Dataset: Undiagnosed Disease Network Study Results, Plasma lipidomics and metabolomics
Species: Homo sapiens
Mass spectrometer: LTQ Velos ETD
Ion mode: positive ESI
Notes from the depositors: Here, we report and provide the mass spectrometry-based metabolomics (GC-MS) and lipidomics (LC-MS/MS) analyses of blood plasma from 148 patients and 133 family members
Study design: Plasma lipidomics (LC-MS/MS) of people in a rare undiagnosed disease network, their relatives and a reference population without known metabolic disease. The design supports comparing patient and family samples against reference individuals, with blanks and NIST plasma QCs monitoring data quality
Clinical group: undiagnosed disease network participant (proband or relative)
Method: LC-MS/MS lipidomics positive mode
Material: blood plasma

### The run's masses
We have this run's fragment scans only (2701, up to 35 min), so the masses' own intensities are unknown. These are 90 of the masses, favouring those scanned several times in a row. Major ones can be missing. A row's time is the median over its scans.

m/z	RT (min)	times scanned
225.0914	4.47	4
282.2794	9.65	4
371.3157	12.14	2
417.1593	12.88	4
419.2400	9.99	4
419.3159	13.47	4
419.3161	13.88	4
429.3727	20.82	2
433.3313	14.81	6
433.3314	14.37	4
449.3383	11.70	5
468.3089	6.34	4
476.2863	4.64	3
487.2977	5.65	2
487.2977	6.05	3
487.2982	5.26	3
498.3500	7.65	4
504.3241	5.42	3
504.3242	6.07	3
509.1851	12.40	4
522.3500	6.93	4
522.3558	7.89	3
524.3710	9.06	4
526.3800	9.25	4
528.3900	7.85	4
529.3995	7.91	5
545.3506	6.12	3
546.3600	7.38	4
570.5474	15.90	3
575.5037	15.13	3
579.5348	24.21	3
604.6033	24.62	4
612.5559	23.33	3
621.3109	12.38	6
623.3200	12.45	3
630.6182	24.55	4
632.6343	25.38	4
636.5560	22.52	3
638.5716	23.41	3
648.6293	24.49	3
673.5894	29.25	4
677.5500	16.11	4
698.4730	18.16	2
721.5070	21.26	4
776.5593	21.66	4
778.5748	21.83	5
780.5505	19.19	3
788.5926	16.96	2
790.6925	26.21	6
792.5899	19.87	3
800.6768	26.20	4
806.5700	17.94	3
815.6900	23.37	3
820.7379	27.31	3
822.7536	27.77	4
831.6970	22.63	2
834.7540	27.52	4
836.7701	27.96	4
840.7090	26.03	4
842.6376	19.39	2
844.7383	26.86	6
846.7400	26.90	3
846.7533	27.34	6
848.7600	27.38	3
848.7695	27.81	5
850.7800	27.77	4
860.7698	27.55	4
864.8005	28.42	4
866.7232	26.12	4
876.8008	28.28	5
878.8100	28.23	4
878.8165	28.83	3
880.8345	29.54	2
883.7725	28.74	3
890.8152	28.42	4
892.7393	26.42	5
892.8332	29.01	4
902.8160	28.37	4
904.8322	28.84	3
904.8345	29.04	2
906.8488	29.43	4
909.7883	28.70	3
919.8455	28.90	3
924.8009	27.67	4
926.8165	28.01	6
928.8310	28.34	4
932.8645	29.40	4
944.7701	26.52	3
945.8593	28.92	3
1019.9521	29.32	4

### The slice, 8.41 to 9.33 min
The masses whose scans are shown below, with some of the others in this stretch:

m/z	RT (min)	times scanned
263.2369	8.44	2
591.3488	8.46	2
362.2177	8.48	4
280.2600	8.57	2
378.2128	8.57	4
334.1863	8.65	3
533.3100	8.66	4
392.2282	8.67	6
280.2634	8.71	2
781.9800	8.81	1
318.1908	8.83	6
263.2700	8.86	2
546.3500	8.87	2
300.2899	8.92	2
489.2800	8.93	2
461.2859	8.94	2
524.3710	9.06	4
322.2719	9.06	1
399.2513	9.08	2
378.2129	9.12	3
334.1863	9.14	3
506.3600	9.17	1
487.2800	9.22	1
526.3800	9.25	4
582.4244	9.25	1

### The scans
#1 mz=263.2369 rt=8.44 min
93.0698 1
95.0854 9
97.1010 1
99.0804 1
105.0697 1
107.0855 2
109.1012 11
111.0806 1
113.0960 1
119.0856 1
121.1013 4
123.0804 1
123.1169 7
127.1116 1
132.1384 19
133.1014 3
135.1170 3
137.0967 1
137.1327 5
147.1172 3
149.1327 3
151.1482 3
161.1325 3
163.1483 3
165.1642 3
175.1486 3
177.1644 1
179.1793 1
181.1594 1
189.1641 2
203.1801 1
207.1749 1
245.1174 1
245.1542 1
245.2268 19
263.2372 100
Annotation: Composition C18H31O+; not identified further.
Peak formulas, by exact mass: 263.2372 C18H31O+ (precursor); 245.2268 C18H29+ (loss of H2O); 207.1749 C14H23O+ (loss of C4H8); 203.1801 C15H23+ (loss of C3H8O); 189.1641 C14H21+ (loss of C4H10O); 181.1594 C12H21O+ (loss of C6H10); 179.1793 C13H23+ (loss of C5H8O); 177.1644 C13H21+ (loss of C5H10O); 175.1486 C13H19+ (loss of C5H12O); 165.1642 C12H21+ (loss of C6H10O); 163.1483 C12H19+ (loss of C6H12O); 161.1325 C12H17+ (loss of C6H14O); 151.1482 C11H19+ (loss of C7H12O); 149.1327 C11H17+ (loss of C7H14O); 147.1172 C11H15+ (loss of C7H16O); 137.1327 C10H17+ (loss of C8H14O); 137.0967 C9H13O+ (loss of C9H18); 135.1170 C10H15+ (loss of C8H16O); 133.1014 C10H13+ (loss of C8H18O); 127.1116 C8H15O+ (loss of C10H16); 123.1169 C9H15+ (loss of C9H16O); 123.0804 C8H11O+ (loss of C10H20); 121.1013 C9H13+ (loss of C9H18O); 119.0856 C9H11+ (loss of C9H20O); 113.0960 C7H13O+ (loss of C11H18); 111.0806 C7H11O+ (loss of C11H20); 109.1012 C8H13+ (loss of C10H18O); 107.0855 C8H11+ (loss of C10H20O); 99.0804 C6H11O+ (loss of C12H20); 97.1010 C7H13+ (loss of C11H18O); 95.0854 C7H11+ (loss of C11H20O); 93.0698 C7H9+ (loss of C11H22O)

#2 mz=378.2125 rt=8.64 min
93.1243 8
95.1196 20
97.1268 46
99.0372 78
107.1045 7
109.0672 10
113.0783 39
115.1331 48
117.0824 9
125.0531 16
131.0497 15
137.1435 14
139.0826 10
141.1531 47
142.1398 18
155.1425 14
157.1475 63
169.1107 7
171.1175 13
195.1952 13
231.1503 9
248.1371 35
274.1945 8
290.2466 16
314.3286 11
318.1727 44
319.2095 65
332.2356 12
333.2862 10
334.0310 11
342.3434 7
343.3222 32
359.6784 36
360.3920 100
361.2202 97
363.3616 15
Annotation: Ion formula probably C17H32NO8+. This scan alone may not settle the call.

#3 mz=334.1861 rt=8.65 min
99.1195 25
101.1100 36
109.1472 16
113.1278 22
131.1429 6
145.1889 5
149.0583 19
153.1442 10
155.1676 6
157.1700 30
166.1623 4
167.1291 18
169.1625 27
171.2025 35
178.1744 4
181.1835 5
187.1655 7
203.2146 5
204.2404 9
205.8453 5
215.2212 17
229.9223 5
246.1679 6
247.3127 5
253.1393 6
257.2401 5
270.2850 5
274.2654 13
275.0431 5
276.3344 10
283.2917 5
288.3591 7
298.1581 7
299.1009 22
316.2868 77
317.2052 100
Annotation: Fragments with one fitting formula: 167.1291 C8H15N4+, 157.1700 C9H21N2+, 131.1429 C8H19O+.

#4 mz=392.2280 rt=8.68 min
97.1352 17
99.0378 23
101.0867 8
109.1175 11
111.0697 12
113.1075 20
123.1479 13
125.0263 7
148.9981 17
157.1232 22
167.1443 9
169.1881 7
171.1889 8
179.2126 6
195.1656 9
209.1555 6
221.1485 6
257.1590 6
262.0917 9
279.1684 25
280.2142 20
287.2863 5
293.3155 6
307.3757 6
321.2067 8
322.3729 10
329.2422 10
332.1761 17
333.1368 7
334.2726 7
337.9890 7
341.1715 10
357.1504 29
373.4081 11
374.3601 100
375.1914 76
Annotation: Ion formula probably C18H34NO8+. This scan alone may not settle the call.

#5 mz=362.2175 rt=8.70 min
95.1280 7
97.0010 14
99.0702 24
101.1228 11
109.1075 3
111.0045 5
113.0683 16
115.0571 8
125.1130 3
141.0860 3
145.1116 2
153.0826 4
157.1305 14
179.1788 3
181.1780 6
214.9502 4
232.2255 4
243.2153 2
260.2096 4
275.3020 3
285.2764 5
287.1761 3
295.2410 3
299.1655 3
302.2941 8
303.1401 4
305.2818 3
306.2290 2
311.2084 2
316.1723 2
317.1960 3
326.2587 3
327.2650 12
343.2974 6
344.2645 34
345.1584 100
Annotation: Composition C17H32NO7+; not identified further. This scan alone may not settle the call.

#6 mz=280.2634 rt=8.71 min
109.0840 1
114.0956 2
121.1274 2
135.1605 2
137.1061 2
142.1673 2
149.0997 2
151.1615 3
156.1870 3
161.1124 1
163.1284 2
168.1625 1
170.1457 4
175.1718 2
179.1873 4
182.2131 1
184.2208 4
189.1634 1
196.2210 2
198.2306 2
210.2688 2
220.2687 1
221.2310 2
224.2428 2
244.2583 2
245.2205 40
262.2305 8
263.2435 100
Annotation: Ion formula probably C18H34NO+. Much of the strong signal is not assigned to this ion.

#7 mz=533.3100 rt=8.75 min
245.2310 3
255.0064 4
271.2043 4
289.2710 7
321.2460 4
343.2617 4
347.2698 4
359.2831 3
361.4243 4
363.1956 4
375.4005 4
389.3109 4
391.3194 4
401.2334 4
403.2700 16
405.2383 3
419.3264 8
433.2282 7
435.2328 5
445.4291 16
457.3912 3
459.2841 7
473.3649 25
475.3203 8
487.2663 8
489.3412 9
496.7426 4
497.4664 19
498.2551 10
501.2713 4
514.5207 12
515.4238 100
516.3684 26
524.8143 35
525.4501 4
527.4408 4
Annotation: Ion formula probably C28H46NaO8+. This scan alone may not settle the call.

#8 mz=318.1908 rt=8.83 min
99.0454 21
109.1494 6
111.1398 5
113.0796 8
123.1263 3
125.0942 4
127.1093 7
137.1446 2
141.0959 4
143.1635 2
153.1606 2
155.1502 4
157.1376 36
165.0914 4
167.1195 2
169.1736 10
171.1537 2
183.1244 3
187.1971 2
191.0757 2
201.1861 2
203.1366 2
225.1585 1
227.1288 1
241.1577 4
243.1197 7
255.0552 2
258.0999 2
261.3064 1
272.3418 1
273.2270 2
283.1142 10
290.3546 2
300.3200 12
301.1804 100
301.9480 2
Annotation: Composition C15H28NO6+; not identified further. This scan alone may not settle the call. Much of the strong signal is not assigned to this ion.

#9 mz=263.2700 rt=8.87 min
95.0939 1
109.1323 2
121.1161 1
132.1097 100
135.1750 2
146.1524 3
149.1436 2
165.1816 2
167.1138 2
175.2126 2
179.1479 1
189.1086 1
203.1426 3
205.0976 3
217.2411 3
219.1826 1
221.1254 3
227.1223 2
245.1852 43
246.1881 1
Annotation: Ion formula probably C14H35N2O2+. This scan alone may not settle the call. Much of the strong signal is not assigned to this ion.

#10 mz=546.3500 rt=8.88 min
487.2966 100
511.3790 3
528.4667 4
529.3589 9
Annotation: Composition C26H54NNaO7P+; not identified further. This scan alone may not settle the call. Much of the strong signal is not assigned to this ion.

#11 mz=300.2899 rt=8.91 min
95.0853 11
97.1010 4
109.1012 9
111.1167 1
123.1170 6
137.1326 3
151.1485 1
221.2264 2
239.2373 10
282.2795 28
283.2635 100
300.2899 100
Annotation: [M+H]+ of C18H37NO2; probably Palmitoylethanolamide, CCCCCCCCCCCCCCCC(=O)NCCO or a near isomer.
Peak formulas, by exact mass: 300.2899 C18H38NO2+ (precursor); 283.2635 C18H35O2+ (loss of NH3); 282.2795 C18H36NO+ (loss of H2O); 239.2373 C16H31O+ (loss of C2H7NO); 123.1170 C9H15+; 109.1012 C8H13+; 95.0853 C7H11+

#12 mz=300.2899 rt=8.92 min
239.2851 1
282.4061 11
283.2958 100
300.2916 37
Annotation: Composition C18H38NO2+; not identified further. This scan alone may not settle the call. Much of the strong signal is not assigned to this ion.

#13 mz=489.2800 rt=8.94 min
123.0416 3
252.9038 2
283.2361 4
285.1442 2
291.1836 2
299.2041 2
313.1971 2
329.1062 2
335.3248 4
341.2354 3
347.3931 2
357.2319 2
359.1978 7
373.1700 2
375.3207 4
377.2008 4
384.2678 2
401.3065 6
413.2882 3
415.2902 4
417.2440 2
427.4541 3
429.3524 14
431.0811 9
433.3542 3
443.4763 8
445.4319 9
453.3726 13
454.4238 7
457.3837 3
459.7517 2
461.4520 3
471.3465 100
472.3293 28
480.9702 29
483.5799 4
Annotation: Ion formula probably C26H42NaO7+. This scan alone may not settle the call.

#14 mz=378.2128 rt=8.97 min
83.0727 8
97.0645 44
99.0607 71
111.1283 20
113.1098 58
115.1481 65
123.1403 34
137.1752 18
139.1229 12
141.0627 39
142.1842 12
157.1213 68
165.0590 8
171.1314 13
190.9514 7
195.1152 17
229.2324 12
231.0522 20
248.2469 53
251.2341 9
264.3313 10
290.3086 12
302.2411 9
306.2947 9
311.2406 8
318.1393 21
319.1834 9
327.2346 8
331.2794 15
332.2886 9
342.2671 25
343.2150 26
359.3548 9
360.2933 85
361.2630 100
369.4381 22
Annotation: Fragments with one fitting formula: 139.1229 C8H15N2+, 115.1481 C8H19+.

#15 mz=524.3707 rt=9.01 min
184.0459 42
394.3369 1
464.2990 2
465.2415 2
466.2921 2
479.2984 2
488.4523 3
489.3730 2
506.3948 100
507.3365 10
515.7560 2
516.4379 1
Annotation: Composition C26H55NO7P+; not identified further. This scan alone may not settle the call. Much of the strong signal is not assigned to this ion.

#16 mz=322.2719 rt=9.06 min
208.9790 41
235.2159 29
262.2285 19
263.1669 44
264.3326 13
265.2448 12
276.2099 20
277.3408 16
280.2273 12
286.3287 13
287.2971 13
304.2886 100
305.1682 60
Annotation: Composition C18H37NNaO2+; not identified further. This ion alone may not settle the call.

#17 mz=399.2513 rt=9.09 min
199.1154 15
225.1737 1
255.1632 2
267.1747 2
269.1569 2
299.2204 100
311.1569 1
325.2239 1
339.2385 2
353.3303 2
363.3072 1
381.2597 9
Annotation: Composition C18H40O7P+; not identified further. This scan alone may not settle the call.

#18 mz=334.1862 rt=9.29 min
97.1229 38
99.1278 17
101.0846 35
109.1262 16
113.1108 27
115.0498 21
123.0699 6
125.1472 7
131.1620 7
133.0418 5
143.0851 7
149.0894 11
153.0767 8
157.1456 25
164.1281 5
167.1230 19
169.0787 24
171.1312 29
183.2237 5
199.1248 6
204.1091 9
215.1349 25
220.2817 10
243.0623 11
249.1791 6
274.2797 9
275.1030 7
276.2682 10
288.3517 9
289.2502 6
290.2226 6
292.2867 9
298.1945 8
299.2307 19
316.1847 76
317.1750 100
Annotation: Fragments with one fitting formula: 115.0498 C4H7N2O2+.

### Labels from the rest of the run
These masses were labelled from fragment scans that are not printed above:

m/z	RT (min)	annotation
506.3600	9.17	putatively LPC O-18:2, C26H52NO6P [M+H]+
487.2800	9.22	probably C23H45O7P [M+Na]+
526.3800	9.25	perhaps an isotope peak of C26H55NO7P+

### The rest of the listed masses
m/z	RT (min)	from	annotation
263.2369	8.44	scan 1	C18H31O+
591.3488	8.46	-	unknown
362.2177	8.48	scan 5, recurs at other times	probably C17H32NO7+ (perhaps background, or a peak's tail)
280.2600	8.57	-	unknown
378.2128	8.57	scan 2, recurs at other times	tentatively C17H32NO8+ (perhaps background, or a peak's tail)
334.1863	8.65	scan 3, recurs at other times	unknown (perhaps background, or a peak's tail)
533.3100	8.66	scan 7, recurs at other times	tentatively C28H46NaO8+ (perhaps background, or a peak's tail)
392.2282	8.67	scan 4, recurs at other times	tentatively C18H34NO8+ (perhaps background, or a peak's tail)
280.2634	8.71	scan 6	tentatively C18H34NO+ (the spectrum may be mixed)
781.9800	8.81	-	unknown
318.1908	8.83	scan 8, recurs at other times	probably C15H28NO6+ (the spectrum may be mixed) (perhaps background, or a peak's tail)
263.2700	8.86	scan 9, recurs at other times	tentatively C14H35N2O2+ (the spectrum may be mixed) (perhaps background, or a peak's tail)
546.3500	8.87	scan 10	probably C26H54NNaO7P+ (the spectrum may be mixed)
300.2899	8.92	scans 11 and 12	likely Palmitoylethanolamide or an isomer, C18H37NO2 [M+H]+
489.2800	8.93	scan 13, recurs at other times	tentatively C26H42NaO7+ (perhaps background, or a peak's tail)
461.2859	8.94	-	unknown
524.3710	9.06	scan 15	probably C26H55NO7P+ (the spectrum may be mixed)
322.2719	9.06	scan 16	probably C18H37NNaO2+
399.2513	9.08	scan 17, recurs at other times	probably C18H40O7P+ (perhaps background, or a peak's tail)
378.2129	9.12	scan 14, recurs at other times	unknown (perhaps background, or a peak's tail)
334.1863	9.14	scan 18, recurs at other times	unknown (perhaps background, or a peak's tail)
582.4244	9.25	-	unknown